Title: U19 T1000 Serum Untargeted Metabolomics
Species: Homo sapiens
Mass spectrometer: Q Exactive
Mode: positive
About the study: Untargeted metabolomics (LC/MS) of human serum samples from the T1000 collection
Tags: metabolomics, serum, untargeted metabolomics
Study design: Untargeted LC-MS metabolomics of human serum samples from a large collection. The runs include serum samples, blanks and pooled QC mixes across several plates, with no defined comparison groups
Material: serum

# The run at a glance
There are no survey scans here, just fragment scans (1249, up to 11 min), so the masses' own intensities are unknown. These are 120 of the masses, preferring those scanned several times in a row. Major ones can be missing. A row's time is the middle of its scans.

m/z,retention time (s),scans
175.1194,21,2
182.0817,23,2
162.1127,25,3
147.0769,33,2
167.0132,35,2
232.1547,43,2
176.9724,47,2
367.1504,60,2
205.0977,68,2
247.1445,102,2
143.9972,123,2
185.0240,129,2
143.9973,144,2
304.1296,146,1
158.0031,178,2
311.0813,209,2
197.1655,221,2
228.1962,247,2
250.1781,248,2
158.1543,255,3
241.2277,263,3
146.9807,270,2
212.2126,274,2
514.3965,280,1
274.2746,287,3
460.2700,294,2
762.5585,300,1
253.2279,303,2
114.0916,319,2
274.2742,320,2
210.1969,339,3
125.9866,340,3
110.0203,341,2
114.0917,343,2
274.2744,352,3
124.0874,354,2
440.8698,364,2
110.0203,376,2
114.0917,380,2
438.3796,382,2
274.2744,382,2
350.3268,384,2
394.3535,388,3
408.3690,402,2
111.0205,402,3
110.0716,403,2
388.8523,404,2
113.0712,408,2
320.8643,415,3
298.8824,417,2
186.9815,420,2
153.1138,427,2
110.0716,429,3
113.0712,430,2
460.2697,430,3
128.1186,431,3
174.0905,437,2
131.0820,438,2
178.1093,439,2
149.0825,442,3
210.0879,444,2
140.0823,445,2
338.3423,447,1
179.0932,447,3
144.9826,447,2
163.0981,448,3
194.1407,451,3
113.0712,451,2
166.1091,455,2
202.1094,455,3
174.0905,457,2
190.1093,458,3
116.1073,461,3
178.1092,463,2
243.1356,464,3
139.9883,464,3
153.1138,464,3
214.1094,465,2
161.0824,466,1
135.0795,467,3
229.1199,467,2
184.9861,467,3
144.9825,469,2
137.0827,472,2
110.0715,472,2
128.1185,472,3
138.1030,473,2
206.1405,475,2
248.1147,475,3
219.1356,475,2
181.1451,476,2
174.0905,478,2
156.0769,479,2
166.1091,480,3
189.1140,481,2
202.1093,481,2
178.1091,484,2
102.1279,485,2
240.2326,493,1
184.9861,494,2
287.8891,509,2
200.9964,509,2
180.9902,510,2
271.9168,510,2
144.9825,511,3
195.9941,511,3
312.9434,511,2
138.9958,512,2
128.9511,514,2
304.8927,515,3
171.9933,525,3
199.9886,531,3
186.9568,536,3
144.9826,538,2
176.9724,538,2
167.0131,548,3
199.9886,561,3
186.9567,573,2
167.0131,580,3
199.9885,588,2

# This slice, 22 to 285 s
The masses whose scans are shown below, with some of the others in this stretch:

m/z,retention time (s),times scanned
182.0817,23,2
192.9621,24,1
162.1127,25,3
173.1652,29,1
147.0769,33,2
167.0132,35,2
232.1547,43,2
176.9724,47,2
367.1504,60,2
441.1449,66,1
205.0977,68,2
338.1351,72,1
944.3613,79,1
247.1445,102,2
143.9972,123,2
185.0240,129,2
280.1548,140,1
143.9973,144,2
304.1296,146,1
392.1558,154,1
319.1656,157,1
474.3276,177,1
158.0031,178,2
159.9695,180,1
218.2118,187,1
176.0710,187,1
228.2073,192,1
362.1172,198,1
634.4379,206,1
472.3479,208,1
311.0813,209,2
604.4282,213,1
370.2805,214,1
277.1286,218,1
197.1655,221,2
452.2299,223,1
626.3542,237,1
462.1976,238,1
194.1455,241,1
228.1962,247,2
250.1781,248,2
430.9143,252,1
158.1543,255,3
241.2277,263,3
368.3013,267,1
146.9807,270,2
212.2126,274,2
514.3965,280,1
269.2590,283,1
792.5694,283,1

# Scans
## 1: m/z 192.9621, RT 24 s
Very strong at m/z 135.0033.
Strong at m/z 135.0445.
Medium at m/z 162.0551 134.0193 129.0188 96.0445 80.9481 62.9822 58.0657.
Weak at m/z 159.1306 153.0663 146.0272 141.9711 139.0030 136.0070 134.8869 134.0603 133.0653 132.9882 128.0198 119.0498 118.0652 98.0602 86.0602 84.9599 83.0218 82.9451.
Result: No confident formula. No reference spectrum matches.

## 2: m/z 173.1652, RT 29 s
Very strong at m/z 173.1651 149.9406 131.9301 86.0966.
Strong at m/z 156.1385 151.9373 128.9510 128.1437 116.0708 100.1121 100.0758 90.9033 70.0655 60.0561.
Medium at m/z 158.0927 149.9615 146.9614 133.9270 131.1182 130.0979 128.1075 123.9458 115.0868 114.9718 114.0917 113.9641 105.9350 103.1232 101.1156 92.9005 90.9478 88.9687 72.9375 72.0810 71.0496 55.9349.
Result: Tentative composition C9H21N2O+. The call may need more than this one scan.

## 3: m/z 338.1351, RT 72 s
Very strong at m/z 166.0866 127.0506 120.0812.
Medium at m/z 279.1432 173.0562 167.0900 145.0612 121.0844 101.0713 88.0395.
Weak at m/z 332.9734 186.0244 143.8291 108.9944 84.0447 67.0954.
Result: [M+H]+ of C15H19N3O6; a weak lead is Gly-Asp-Phe, NCC(=O)NC(CC(=O)O)C(=O)NC(Cc1ccccc1)C(=O)O or something close to it. Confidence 0.68.
Annotated peaks:
- m/z 84.0447 C4H6NO+
- m/z 88.0395 C3H6NO2+
- m/z 101.0713 C4H9N2O+
- m/z 120.0812 C8H10N+
- m/z 127.0506 C5H7N2O2+
- m/z 145.0612 C5H9N2O3+
- m/z 166.0866 C9H12NO2+
- m/z 173.0562 C6H9N2O4+

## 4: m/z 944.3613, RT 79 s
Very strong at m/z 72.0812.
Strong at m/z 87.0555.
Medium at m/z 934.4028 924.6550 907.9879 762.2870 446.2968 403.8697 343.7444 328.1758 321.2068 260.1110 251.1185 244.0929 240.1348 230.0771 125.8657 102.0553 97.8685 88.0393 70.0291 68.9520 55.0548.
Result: Low-mass fragments fit 102.0553 C4H8NO2+, 88.0393 C3H6NO2+, 87.0555 C3H7N2O+, 72.0812 C4H10N+, 70.0291 C3H4NO+, 55.0548 C4H7+. No confident formula. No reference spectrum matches.

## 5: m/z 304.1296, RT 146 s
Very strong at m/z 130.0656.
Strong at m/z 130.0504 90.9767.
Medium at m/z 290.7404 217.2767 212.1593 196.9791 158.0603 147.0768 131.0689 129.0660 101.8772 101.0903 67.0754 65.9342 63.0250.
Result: Likely indol-3-ylacetylglutamine, NC(=O)CCC(NC(=O)Cc1c[nH]c2ccccc12)C(=O)O (C15H17N3O4, [M+H]+). Confidence 0.71. Class: Carboxylic acids and derivatives.
Structure candidates for C15H17N3O4 [M+H]+, most likely first:
- indol-3-ylacetylglutamine, NC(=O)CCC(NC(=O)Cc1c[nH]c2ccccc12)C(=O)O, p=0.71
- not listed, p=0.29
Annotated peaks:
- m/z 129.0660 C5H9N2O2+
- m/z 130.0504 C5H8NO3+ from *C(CCC(N)=O)C(=O)O
- m/z 130.0656 C9H8N+ indolylmethyl (quinolinium)
- m/z 147.0768 C5H11N2O3+ from *NC(CCC(N)=O)C(=O)O
- m/z 158.0603 C10H8NO+ from *C(=O)Cc1c[nH]c2ccccc12

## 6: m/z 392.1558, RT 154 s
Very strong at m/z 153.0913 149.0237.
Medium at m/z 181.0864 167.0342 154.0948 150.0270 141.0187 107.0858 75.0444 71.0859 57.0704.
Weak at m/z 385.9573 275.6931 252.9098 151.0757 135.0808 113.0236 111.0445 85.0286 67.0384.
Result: Likely formula C16H22O10 ([M+NH4]+, ion C16H26NO10+). Confidence 0.93. Class: Organooxygen compounds. A better scan would help confirm this.
Annotated peaks:
- m/z 57.0704 C4H9+
- m/z 71.0859 C5H11+
- m/z 75.0444 C3H7O2+
- m/z 107.0858 C8H11+
- m/z 141.0187 C6H5O4+
- m/z 149.0237 C8H5O3+
- m/z 153.0913 C9H13O2+
- m/z 167.0342 C8H7O4+
- m/z 181.0864 C10H13O3+

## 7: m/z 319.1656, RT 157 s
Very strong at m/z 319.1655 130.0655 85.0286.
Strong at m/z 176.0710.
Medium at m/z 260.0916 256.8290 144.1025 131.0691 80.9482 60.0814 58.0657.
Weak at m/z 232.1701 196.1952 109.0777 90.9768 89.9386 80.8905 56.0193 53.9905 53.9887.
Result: Tentatively C[N+](C)(C)CC(CC(=O)[O-])OC(=O)Cc1c[nH]c2ccccc12 (C17H22N2O4, [M+H]+). Confidence 0.61. Class: Indoles and derivatives.
Structure candidates for C17H22N2O4 [M+H]+, most likely first:
- C[N+](C)(C)CC(CC(=O)[O-])OC(=O)Cc1c[nH]c2ccccc12, p=0.61
- not listed, p=0.39
Annotated peaks:
- m/z 58.0657 C3H8N+
- m/z 60.0814 C3H10N+
- m/z 85.0286 C4H5O2+
- m/z 130.0655 C9H8N+
- m/z 144.1025 C7H14NO2+
- m/z 176.0710 C10H10NO2+
- m/z 260.0916 C14H14NO4+
- m/z 319.1655 C17H23N2O4+ (precursor)

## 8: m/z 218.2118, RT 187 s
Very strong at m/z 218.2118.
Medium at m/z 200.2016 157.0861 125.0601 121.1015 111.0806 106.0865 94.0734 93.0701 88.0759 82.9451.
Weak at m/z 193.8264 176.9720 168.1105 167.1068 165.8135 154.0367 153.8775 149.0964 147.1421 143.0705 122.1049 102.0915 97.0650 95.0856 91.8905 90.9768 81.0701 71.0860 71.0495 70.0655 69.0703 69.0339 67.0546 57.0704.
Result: The ion is C12H28NO2+. Confidence 1.00.
Annotated peaks:
- m/z 57.0704 C4H9+
- m/z 67.0546 C5H7+
- m/z 69.0339 C4H5O+
- m/z 69.0703 C5H9+
- m/z 71.0495 C4H7O+
- m/z 71.0860 C5H11+
- m/z 81.0701 C6H9+
- m/z 93.0701 C7H9+
- m/z 95.0856 C7H11+
- m/z 97.0650 C6H9O+
- m/z 111.0806 C7H11O+
- m/z 200.2016 C12H26NO+
- m/z 218.2118 C12H28NO2+ (precursor)

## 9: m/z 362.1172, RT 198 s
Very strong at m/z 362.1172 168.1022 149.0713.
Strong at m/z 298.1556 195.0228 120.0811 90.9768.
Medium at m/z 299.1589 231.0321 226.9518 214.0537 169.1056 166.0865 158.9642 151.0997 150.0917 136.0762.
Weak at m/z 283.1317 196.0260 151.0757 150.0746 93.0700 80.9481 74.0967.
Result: Formula C17H19N3O4S, ion [M+H]+. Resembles Omeprazole sulfone (COc1ccc2[nH]c(S(=O)(=O)Cc3ncc(C)c(OC)c3C)nc2c1) but not peak for peak; possibly an isomer. Compound class: Benzimidazoles.
Annotated peaks:
- m/z 93.0700 C7H9+
- m/z 120.0811 C8H10N+
- m/z 136.0762 C8H10NO+
- m/z 149.0713 C8H9N2O+
- m/z 150.0917 C9H12NO+
- m/z 151.0997 C9H13NO+•
- m/z 166.0865 C9H12NO2+
- m/z 168.1022 C9H14NO2+
- m/z 214.0537 C9H12NO3S+
- m/z 298.1556 C17H20N3O2+
- m/z 362.1172 C17H20N3O4S+ (precursor)

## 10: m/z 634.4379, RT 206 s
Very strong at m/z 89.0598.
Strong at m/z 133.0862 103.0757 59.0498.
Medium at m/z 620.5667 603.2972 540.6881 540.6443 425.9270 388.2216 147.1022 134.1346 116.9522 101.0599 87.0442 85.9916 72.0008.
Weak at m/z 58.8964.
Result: Likely formula C29H60O13 ([M+NH4]+, ion C29H64NO13+). Confidence 0.91. Class: Organooxygen compounds.
Annotated peaks:
- m/z 59.0498 C3H7O+
- m/z 87.0442 C4H7O2+
- m/z 89.0598 C4H9O2+
- m/z 101.0599 C5H9O2+
- m/z 103.0757 C5H11O2+
- m/z 133.0862 C6H13O3+
- m/z 147.1022 C7H15O3+

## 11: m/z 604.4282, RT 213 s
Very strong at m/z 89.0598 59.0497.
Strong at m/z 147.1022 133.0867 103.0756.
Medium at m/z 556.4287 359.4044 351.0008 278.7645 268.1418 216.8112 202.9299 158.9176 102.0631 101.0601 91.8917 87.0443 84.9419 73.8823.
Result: Likely formula C28H58O12 ([M+NH4]+, ion C28H62NO12+). Confidence 0.90. Class: Organooxygen compounds.
Annotated peaks:
- m/z 59.0497 C3H7O+
- m/z 87.0443 C4H7O2+
- m/z 89.0598 C4H9O2+
- m/z 101.0601 C5H9O2+
- m/z 103.0756 C5H11O2+
- m/z 133.0867 C6H13O3+
- m/z 147.1022 C7H15O3+

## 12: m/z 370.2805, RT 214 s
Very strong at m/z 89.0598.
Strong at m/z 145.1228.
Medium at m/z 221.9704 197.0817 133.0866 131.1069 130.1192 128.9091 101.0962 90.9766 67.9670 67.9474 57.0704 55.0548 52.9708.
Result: Likely formula C17H36O7 ([M+NH4]+, ion C17H40NO7+). Confidence 0.94.
Structure candidates for C17H36O7 [M+NH4]+, most likely first:
- CCCCOCCOCCOCCCOCCOCCOCCO (in silico), p=0.12
- CCCCOCCOCCOCCOCCCOCCOCCO (in silico), p=0.05
- CCCCCOCCOCCOCCOCCOCCOCCO, p=0.03
- not listed, p=0.80
Annotated peaks:
- m/z 55.0548 C4H7+
- m/z 57.0704 C4H9+
- m/z 89.0598 C4H9O2+
- m/z 101.0962 C6H13O+
- m/z 131.1069 C7H15O2+
- m/z 133.0866 C6H13O3+
- m/z 145.1228 C8H17O2+

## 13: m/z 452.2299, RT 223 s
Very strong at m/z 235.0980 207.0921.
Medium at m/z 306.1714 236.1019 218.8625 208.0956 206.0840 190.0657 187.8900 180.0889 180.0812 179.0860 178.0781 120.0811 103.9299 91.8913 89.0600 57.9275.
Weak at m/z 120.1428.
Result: Level 3: C24H29N5O4 | [M+H]+ | Valeryl-4-hydroxyvalsartan or isomer | CC(O)CCC(=O)N(Cc1ccc(-c2ccccc2-c2nn[nH]n2)cc1)C(C(=O)O)C(C)C.
Annotated peaks:
- m/z 179.0860 C14H11+
- m/z 180.0812 C13H10N+
- m/z 190.0657 C14H8N+
- m/z 206.0840 C14H10N2+•
- m/z 207.0921 C14H11N2+
- m/z 235.0980 C14H11N4+
- m/z 306.1714 C18H20N5+

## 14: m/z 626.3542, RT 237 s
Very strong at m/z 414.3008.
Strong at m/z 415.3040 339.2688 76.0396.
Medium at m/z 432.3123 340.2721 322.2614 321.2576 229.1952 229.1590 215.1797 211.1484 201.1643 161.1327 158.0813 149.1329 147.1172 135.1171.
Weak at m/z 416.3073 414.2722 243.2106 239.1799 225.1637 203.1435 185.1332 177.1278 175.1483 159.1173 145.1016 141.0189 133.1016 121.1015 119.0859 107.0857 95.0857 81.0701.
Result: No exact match. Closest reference: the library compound, CC(CCC(=O)O)C1CCC2C3CCC4CC(OC5OC(C(=O)O)C(O)C(O)C5O)CCC4(C)C3CC(O)C12C ([M+H]+ 569.3320), shifted by +57.0215 (+C2H3NO). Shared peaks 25, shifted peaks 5. Ion C32H52NO11+, neutral C32H51NO11. The formula is firmer than the structure.
Annotated peaks:
- m/z 95.0857 C7H11+
- m/z 107.0857 C8H11+
- m/z 119.0859 C9H11+
- m/z 121.1015 C9H13+
- m/z 133.1016 C10H13+
- m/z 135.1171 C10H15+
- m/z 141.0189 C6H5O4+
- m/z 147.1172 C11H15+
- m/z 149.1329 C11H17+
- m/z 161.1327 C12H17+
- m/z 175.1483 C13H19+
- m/z 201.1643 C15H21+
- m/z 211.1484 C16H19+
- m/z 215.1797 C16H23+
- m/z 229.1590 C16H21O+
- m/z 229.1952 C17H25+
- m/z 243.2106 C18H27+
- m/z 321.2576 C24H33+
- m/z 339.2688 C24H35O+
- m/z 414.3008 C26H40NO3+

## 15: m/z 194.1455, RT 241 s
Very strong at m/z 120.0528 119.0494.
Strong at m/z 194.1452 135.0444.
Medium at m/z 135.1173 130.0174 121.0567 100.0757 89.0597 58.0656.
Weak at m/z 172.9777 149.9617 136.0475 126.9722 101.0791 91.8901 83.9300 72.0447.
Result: No confident formula. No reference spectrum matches.

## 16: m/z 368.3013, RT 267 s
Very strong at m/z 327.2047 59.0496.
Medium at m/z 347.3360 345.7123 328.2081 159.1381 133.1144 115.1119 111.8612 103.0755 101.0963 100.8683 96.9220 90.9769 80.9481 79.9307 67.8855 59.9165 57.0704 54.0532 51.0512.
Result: Tentative composition C18H42NO6+. A better scan would help confirm this. Some main peaks are unassigned, so the spectrum may be mixed.

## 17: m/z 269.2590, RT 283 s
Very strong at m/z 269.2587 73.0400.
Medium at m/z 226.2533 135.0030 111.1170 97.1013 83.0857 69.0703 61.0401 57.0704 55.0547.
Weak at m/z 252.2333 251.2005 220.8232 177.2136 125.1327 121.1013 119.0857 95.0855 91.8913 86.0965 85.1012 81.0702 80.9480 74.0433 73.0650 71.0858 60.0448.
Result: Likely formula C16H32N2O ([M+H]+, ion C16H33N2O+). Confidence 0.80.
Annotated peaks:
- m/z 55.0547 C4H7+
- m/z 57.0704 C4H9+
- m/z 69.0703 C5H9+
- m/z 73.0400 C2H5N2O+
- m/z 83.0857 C6H11+
- m/z 97.1013 C7H13+
- m/z 111.1170 C8H15+
- m/z 226.2533 C15H32N+
- m/z 269.2587 C16H33N2O+ (precursor)

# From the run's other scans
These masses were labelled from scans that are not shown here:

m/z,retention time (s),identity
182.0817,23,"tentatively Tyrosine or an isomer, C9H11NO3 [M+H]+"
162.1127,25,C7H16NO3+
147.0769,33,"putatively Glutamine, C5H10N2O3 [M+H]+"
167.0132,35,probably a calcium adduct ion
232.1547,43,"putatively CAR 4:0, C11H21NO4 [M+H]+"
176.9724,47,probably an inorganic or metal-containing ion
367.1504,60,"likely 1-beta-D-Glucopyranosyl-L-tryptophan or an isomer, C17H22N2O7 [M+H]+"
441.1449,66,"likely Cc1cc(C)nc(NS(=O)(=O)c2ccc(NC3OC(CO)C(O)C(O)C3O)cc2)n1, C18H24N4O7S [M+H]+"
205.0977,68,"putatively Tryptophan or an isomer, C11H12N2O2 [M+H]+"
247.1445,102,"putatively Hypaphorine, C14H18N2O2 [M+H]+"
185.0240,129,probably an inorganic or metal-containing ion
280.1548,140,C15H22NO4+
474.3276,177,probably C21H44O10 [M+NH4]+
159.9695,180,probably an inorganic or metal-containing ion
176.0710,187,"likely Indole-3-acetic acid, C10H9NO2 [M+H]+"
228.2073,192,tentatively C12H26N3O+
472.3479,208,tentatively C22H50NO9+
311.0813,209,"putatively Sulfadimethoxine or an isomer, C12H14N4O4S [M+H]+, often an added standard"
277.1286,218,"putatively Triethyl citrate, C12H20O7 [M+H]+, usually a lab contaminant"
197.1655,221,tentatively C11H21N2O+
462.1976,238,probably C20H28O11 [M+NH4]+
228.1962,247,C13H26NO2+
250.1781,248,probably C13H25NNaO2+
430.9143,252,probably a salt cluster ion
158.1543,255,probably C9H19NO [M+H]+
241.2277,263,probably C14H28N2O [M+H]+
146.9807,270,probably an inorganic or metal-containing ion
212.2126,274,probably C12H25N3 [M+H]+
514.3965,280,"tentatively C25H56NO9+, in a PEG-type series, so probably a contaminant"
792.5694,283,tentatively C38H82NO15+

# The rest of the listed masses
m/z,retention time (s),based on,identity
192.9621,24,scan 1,unknown
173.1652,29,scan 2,tentatively C9H21N2O+
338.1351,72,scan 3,"tentatively Gly-Asp-Phe or an isomer, C15H19N3O6 [M+H]+"
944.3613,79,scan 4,unknown
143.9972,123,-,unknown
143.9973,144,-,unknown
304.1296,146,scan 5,"likely indol-3-ylacetylglutamine, C15H17N3O4 [M+H]+"
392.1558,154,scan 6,probably C16H22O10 [M+NH4]+
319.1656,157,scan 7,"tentatively C[N+](C)(C)CC(CC(=O)[O-])OC(=O)Cc1c[nH]c2ccccc12, C17H22N2O4 [M+H]+"
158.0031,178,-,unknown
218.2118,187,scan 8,C12H28NO2+
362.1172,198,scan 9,"tentatively Omeprazole sulfone or an isomer, C17H19N3O4S [M+H]+"
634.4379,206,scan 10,"probably C29H60O13 [M+NH4]+, in a PEG-type series, so probably a contaminant"
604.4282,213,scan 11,probably C28H58O12 [M+NH4]+
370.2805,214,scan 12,probably C17H36O7 [M+NH4]+
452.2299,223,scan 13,"tentatively Valeryl-4-hydroxyvalsartan or an isomer, C24H29N5O4 [M+H]+"
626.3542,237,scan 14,probably C32H51NO11 [M+H]+
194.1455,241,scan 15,unknown
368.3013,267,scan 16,"tentatively C18H42NO6+ (the spectrum may be mixed), in a PEG-type series, so probably a contaminant"
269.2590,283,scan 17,probably C16H32N2O [M+H]+